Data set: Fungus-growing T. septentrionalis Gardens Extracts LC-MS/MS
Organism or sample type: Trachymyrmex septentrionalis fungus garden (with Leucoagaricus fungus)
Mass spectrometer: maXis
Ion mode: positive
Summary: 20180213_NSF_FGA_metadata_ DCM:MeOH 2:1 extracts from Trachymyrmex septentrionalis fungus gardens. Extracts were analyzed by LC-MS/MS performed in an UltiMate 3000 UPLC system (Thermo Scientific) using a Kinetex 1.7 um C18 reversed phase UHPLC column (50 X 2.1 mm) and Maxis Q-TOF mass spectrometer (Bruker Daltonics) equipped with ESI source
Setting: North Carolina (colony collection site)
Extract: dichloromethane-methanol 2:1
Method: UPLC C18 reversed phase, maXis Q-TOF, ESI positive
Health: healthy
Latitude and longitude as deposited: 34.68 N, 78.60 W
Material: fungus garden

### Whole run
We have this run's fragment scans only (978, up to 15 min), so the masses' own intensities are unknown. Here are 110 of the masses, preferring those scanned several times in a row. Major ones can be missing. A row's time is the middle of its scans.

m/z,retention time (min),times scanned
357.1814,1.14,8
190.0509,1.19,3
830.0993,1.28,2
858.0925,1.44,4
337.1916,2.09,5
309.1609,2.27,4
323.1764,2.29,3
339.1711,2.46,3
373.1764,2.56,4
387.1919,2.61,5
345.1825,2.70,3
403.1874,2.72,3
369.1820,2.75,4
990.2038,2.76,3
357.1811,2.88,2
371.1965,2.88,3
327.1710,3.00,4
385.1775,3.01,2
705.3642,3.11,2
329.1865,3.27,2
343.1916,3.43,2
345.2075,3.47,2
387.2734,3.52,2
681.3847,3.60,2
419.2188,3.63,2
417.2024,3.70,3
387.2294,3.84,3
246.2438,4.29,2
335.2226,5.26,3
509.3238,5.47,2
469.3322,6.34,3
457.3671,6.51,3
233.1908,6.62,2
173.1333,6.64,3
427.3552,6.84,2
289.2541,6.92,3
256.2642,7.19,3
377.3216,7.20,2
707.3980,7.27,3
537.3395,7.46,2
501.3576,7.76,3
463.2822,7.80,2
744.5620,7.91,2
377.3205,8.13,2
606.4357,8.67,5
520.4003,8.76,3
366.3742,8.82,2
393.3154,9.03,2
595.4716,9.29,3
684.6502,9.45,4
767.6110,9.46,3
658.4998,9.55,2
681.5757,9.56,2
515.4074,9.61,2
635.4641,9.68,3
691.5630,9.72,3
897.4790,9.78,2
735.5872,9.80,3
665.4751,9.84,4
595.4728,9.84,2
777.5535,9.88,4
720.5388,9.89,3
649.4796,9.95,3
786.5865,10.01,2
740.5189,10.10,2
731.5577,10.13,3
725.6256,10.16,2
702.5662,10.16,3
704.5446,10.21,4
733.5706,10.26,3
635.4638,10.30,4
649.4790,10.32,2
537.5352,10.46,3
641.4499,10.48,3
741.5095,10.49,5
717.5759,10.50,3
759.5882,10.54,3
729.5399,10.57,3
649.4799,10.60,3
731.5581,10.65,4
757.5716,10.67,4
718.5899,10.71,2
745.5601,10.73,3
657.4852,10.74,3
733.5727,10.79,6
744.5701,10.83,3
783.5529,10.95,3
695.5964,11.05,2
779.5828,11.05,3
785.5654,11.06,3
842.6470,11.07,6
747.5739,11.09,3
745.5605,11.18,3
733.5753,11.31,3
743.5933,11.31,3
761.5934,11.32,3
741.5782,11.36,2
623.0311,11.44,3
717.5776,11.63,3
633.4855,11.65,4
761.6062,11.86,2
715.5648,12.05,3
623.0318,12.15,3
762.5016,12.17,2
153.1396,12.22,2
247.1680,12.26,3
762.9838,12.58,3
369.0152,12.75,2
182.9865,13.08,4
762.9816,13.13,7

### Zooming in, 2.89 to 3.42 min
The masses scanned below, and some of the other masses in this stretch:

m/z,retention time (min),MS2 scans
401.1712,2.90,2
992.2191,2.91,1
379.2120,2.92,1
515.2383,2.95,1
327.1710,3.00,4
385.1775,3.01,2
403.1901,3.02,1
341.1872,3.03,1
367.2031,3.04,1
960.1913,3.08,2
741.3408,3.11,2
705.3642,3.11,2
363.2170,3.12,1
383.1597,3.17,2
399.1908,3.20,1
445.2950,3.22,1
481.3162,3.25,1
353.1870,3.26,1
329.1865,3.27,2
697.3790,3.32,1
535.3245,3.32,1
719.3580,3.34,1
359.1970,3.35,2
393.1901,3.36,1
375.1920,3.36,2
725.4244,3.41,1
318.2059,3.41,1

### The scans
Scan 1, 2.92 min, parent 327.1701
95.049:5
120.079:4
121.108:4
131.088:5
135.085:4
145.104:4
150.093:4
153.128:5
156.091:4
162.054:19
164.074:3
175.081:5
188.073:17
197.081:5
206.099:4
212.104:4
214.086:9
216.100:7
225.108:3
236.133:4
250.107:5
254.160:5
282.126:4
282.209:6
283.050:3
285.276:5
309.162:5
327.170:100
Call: C19H23N2O3+; most likely C19H22N2O3 as [M+H]+. No structure assigned.

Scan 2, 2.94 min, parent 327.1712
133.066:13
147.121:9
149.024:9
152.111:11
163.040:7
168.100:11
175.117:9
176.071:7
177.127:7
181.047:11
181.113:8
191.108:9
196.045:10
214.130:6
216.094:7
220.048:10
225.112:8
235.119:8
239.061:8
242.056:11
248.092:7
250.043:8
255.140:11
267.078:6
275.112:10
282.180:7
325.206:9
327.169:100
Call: Ion formula probably C19H23N2O3+. A better scan would help confirm this.

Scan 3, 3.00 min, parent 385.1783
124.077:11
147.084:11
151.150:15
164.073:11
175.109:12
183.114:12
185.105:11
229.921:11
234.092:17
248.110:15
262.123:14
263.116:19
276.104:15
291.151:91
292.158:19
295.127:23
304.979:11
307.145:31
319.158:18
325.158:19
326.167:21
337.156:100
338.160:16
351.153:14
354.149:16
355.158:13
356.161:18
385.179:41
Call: Ion formula probably C21H25N2O5+. A better scan would help confirm this. Estimated probability 0.81.
Assigned peaks:
  m/z 124.077 C7H10NO+
  m/z 175.109 C7H15N2O3+
  m/z 183.114 C9H15N2O2+
  m/z 234.092 C16H12NO+ (loss of C5H13NO4)
  m/z 262.123 C18H16NO+ (loss of C3H9NO4)
  m/z 263.116 C14H17NO4+•
  m/z 276.104 C18H14NO2+
  m/z 291.151 C19H19N2O+ (loss of C2H6O4)
  m/z 292.158 C19H20N2O+•
  m/z 295.127 C14H19N2O5+ (loss of C7H6)
  m/z 307.145 C19H19N2O2+ (loss of C2H6O3)
  m/z 337.156 C20H21N2O3+ (loss of CH4O2)
  m/z 385.179 C21H25N2O5+ (precursor)

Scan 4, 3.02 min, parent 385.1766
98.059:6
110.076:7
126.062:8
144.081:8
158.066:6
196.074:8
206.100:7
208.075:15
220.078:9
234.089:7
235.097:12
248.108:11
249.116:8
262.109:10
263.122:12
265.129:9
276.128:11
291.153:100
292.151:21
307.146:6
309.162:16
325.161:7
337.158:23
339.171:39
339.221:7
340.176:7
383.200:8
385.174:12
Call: Ion formula probably C21H25N2O5+. Much of the strong signal is not assigned to this ion.

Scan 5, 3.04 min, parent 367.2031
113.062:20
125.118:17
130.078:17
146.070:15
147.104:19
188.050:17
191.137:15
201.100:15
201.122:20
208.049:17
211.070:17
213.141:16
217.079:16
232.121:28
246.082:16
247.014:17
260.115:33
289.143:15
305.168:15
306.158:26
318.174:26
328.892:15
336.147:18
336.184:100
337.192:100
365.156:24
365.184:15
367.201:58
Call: Losses from the precursor: CH2O to 337.192. No confident formula. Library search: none.

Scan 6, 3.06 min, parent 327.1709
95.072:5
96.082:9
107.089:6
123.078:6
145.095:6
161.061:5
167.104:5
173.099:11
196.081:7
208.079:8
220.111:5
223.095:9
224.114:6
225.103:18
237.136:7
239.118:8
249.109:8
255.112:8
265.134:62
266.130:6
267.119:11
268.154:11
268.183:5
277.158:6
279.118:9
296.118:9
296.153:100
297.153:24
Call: Likely Gelsenicine, CCC1=NC2CC3(C(=O)N(OC)c4ccccc43)C3CC1C2CO3 (C19H22N2O3, [M+H]+). Estimated probability 0.83. Likely class: Indoles and derivatives.
Assigned peaks:
  m/z 96.082 C6H10N+
  m/z 161.061 C10H9O2+ (loss of C9H14N2O)
  m/z 220.111 C16H14N+ (loss of C3H9NO3)
  m/z 225.103 C14H13N2O+ (loss of C5H10O2)
  m/z 239.118 C15H15N2O+ (loss of C4H8O2)
  m/z 255.112 C15H15N2O2+ (loss of C4H8O)
  m/z 265.134 C17H17N2O+ (loss of C2H6O2)
  m/z 296.153 C18H20N2O2+•
Candidates for C19H22N2O3 [M+H]+, with the chance of each:
  Gelsenicine, CCC1=NC2CC3(C(=O)N(OC)c4ccccc43)C3CC1C2CO3 (83%)
  other (17%)

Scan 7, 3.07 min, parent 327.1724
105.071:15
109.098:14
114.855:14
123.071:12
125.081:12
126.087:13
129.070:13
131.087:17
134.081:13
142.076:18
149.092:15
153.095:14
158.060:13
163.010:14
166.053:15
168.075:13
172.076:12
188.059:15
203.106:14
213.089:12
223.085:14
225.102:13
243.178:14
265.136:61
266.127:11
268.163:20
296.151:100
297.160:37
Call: Likely Gelsenicine, CCC1=NC2CC3(C(=O)N(OC)c4ccccc43)C3CC1C2CO3 (C19H22N2O3, [M+H]+). A better scan would help confirm this. Estimated probability 0.76.
Assigned peaks:
  m/z 105.071 C8H9+
  m/z 129.070 C10H9+ (loss of C9H14N2O3)
  m/z 131.087 C10H11+ (loss of C9H12N2O3)
  m/z 134.081 C5H12NO3+ (loss of C14H11N)
  m/z 149.092 C5H13N2O3+ (loss of C14H10)
  m/z 158.060 C10H8NO+ (loss of C9H15NO2)
  m/z 166.053 C11H6N2+•
  m/z 172.076 C11H10NO+ (loss of C8H13NO2)
  m/z 188.059 C10H8N2O2+•
  m/z 203.106 C13H15O2+ (loss of C6H8N2O)
  m/z 223.085 C14H11N2O+ (loss of C5H12O2)
  m/z 225.102 C14H13N2O+ (loss of C5H10O2)
  m/z 296.151 C18H20N2O2+•
  m/z 297.160 C18H21N2O2+ (loss of CH2O)
Candidates for C19H22N2O3 [M+H]+, with the chance of each:
  Gelsenicine, CCC1=NC2CC3(C(=O)N(OC)c4ccccc43)C3CC1C2CO3 (76%)
  other (24%)

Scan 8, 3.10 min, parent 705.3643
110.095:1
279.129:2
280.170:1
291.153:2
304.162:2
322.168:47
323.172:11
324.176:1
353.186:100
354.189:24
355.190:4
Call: The ion is C42H49N4O6+. Estimated probability 0.96.
Assigned peaks:
  m/z 322.168 C20H22N2O2+•
  m/z 353.186 C21H25N2O3+

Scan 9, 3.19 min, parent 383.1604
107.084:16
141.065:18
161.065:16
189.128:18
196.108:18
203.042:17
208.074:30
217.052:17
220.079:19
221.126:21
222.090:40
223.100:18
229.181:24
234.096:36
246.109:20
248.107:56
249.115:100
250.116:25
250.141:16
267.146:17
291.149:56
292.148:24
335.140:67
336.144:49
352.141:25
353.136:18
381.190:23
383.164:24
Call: No confident formula. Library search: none.

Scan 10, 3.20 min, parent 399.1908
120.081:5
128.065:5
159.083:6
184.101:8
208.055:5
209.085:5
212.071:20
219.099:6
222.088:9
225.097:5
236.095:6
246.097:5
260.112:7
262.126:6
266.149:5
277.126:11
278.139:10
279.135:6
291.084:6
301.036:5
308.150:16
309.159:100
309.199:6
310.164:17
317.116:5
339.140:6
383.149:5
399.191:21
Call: Ion formula probably C22H27N2O5+. Estimated probability 0.67.
Assigned peaks:
  m/z 120.081 C8H10N+
  m/z 212.071 C13H10NO2+ (loss of C9H17NO3)
  m/z 219.099 C8H15N2O5+ (loss of C14H12)
  m/z 278.139 C15H20NO4+ (loss of C7H7NO)
  m/z 279.135 C14H19N2O4+ (loss of C8H8O)
  m/z 308.150 C16H22NO5+ (loss of C6H5N)
  m/z 309.159 C19H21N2O2+ (loss of C3H6O3)
  m/z 317.116 C21H17O3+

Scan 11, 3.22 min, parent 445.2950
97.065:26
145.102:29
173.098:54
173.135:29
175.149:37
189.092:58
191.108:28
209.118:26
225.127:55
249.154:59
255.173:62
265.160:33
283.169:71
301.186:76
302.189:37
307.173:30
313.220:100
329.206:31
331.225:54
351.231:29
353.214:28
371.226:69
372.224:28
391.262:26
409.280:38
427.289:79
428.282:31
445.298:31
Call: The ion is C27H41O5+. Much of the strong signal is not assigned to this ion.

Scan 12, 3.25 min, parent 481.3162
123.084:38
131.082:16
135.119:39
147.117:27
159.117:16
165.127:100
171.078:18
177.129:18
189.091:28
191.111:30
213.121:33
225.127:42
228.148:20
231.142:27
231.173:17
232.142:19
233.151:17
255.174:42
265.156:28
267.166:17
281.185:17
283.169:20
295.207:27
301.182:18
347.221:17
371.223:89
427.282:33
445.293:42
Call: Losses from the precursor: 2 H2O to 445.293. Fragments with one fitting formula: 159.117 C12H15+, 147.117 C11H15+. No confident formula. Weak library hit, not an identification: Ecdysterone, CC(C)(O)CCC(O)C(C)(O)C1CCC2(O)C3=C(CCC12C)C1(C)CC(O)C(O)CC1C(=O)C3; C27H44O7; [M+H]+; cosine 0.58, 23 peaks.

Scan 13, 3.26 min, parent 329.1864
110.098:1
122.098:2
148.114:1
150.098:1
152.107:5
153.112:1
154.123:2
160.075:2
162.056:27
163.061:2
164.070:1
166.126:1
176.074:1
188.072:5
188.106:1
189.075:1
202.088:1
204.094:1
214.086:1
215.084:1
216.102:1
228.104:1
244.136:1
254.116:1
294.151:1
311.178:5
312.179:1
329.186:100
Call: C19H25N2O3+; most likely C19H24N2O3 as [M+H]+. No structure assigned. Estimated probability 0.97.
Assigned peaks:
  m/z 122.098 C8H12N+
  m/z 152.107 C9H14NO+ (loss of C10H11NO2)
  m/z 154.123 C9H16NO+ (loss of C10H9NO2)
  m/z 160.075 C10H10NO+ (loss of C9H15NO2)
  m/z 162.056 C9H8NO2+ (loss of C10H17NO)
  m/z 164.070 C9H10NO2+ (loss of C10H15NO)
  m/z 311.178 C19H23N2O2+ (loss of H2O)
  m/z 329.186 C19H25N2O3+ (precursor)
Candidates for C19H24N2O3 [M+H]+, with the chance of each:
  CCC1NC2CC3(C(=O)Nc4cc(OC)ccc43)C3CC1C2CO3 (43%)
  other (57%)

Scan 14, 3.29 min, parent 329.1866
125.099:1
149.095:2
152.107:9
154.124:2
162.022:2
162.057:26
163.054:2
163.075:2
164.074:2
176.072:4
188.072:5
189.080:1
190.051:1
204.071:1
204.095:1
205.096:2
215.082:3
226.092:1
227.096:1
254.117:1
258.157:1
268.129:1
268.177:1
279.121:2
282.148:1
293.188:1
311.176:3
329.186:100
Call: The ion is C19H25N2O3+. A better scan would help confirm this.

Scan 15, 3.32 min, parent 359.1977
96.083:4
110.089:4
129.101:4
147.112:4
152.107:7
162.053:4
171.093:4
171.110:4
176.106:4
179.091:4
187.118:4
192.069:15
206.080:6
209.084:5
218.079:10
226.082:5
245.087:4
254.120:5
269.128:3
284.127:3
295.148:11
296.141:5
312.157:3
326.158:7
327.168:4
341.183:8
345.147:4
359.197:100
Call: Ion formula probably C20H27N2O4+. A better scan would help confirm this.

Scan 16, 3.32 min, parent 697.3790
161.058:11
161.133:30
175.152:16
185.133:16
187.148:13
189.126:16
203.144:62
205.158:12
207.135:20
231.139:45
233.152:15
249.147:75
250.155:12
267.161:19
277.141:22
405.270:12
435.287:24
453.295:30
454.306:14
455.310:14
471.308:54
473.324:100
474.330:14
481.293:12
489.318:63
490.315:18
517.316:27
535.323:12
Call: Losses from the precursor: C6H12O6 to 517.316. Fragments with one fitting formula: 161.133 C12H17+. No confident formula. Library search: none.

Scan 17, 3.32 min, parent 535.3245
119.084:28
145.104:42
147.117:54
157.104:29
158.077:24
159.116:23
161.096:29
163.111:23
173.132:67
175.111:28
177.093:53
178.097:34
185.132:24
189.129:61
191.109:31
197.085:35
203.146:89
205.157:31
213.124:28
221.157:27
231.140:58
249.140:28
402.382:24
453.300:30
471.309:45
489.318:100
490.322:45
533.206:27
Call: Ion formula probably C30H47O8+.

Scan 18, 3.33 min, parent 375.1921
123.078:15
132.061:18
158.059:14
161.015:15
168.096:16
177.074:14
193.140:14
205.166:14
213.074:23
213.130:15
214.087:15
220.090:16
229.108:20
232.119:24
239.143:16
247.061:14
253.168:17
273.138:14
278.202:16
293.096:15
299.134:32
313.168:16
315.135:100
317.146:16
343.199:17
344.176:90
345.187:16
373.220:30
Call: [M+H]+ of C20H26N2O5; a weak lead is CCC1NC2CC3(C(=O)N(OC)c4cc(OC)ccc43)C3OCC2C1C3O or something close to it. A better scan would help confirm this. Estimated probability 0.56.
Assigned peaks:
  m/z 123.078 C3H11N2O3+
  m/z 214.087 C13H12NO2+ (loss of C7H15NO3)
  m/z 229.108 C11H17O5+ (loss of C9H10N2)
  m/z 232.119 C10H18NO5+ (loss of C10H9N)
  m/z 239.143 C17H19O+ (loss of C3H8N2O4)
  m/z 247.061 C13H11O5+ (loss of C7H16N2)
  m/z 273.138 C19H17N2+
  m/z 313.168 C19H23NO3+•
  m/z 315.135 C17H19N2O4+ (loss of C3H8O)
  m/z 344.176 C19H24N2O4+•
Candidates for C20H26N2O5 [M+H]+, with the chance of each:
  CCC1NC2CC3(C(=O)N(OC)c4cc(OC)ccc43)C3OCC2C1C3O (44%)
  other (56%)

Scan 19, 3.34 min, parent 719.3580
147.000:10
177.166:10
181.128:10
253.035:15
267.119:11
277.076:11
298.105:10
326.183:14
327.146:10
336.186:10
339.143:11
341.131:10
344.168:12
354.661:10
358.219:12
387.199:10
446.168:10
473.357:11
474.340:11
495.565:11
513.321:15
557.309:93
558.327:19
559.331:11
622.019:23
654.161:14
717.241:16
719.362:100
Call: Ion formula probably C36H56NaO13+. Estimated probability 0.58.
Assigned peaks:
  m/z 253.035 C11H9O7+
  m/z 277.076 C7H17O11+
  m/z 327.146 C16H23O7+
  m/z 473.357 C28H50NaO4+
  m/z 557.309 C30H46NaO8+ (loss of C6H10O5)
  m/z 719.362 C36H56NaO13+ (precursor)

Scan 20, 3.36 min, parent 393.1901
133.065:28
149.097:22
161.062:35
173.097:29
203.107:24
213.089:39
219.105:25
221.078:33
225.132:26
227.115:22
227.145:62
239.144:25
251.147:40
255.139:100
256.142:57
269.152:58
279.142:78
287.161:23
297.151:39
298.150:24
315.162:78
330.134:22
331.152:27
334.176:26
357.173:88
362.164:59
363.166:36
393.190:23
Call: C21H29O7+; most likely C21H28O7 as [M+H]+. No structure assigned.

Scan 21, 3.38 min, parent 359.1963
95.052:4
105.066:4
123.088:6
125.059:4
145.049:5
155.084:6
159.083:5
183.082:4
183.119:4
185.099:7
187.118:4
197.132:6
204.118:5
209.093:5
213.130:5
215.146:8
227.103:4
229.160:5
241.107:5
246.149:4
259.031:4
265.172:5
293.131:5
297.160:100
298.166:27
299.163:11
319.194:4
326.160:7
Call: C20H27N2O4+; most likely C20H26N2O4 as [M+H]+. No structure assigned. Estimated probability 0.83.
Assigned peaks:
  m/z 105.066 C3H9N2O2+
  m/z 125.059 C7H9O2+
  m/z 145.049 C6H9O4+
  m/z 197.132 C15H17+ (loss of C5H10N2O4)
  m/z 209.093 C10H13N2O3+ (loss of C10H14O)
  m/z 227.103 C10H15N2O4+ (loss of C10H12)
  m/z 229.160 C16H21O+ (loss of C4H6N2O3)
  m/z 246.149 C15H20NO2+ (loss of C5H7NO2)
  m/z 265.172 C18H21N2+ (loss of C2H6O4)
  m/z 293.131 C18H17N2O2+
  m/z 297.160 C18H21N2O2+ (loss of C2H6O2)
  m/z 298.166 C18H22N2O2+•
Candidates for C20H26N2O4 [M+H]+, with the chance of each:
  CCC1(CO)NC2CC3(C(=O)N(OC)c4ccccc43)C3CC1C2CO3 (14%)
  other (86%)

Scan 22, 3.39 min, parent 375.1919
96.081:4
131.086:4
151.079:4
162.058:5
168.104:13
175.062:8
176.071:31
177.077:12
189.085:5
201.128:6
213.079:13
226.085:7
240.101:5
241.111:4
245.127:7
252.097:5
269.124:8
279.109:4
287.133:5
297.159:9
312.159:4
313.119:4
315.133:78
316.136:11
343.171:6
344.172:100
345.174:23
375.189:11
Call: [M+H]+ of C20H26N2O5; a weak lead is CCC1NC2CC3(C(=O)N(OC)c4cc(OC)ccc43)C3OCC2C1C3O or something close to it. Estimated probability 0.58. Likely class: Gelsemium alkaloids.
Assigned peaks:
  m/z 176.071 C10H10NO2+ (loss of C10H17NO3)
  m/z 177.077 C10H11NO2+•
  m/z 201.128 C14H17O+ (loss of C6H10N2O4)
  m/z 213.079 C13H11NO2+•
  m/z 226.085 C14H12NO2+ (loss of C6H15NO3)
  m/z 240.101 C15H14NO2+ (loss of C5H13NO3)
  m/z 245.127 C14H17N2O2+ (loss of C6H10O3)
  m/z 297.159 C18H21N2O2+ (loss of C2H6O3)
  m/z 312.159 C19H22NO3+ (loss of CH5NO2)
  m/z 315.133 C17H19N2O4+ (loss of C3H8O)
  m/z 344.172 C19H24N2O4+•
  m/z 375.189 C20H27N2O5+ (precursor)
Candidates for C20H26N2O5 [M+H]+, with the chance of each:
  CCC1NC2CC3(C(=O)N(OC)c4cc(OC)ccc43)C3OCC2C1C3O (46%)
  other (54%)

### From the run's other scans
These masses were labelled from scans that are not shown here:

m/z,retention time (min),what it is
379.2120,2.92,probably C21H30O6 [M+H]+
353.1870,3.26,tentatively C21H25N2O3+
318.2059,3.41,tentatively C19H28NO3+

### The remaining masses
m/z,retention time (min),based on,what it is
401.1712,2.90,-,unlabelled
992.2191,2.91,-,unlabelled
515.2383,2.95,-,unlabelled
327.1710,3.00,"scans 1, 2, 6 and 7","likely Gelsenicine, C19H22N2O3 [M+H]+"
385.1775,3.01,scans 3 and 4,tentatively C21H25N2O5+
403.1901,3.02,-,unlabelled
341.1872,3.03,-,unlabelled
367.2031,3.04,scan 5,unlabelled
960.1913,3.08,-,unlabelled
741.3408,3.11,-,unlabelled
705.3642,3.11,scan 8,C42H49N4O6+
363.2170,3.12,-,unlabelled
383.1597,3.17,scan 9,unlabelled
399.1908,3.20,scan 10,tentatively C22H27N2O5+
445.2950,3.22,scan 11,probably C27H41O5+ (the spectrum may be mixed)
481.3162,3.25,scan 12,unlabelled
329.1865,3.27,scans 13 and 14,probably C19H24N2O3 [M+H]+
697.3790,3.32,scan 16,unlabelled
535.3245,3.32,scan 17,tentatively C30H47O8+
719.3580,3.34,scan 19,tentatively C36H56NaO13+
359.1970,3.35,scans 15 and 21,probably C20H26N2O4 [M+H]+
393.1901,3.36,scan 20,probably C21H28O7 [M+H]+
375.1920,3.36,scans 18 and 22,"tentatively CCC1NC2CC3(C(=O)N(OC)c4cc(OC)ccc43)C3OCC2C1C3O or an isomer, C20H26N2O5 [M+H]+"
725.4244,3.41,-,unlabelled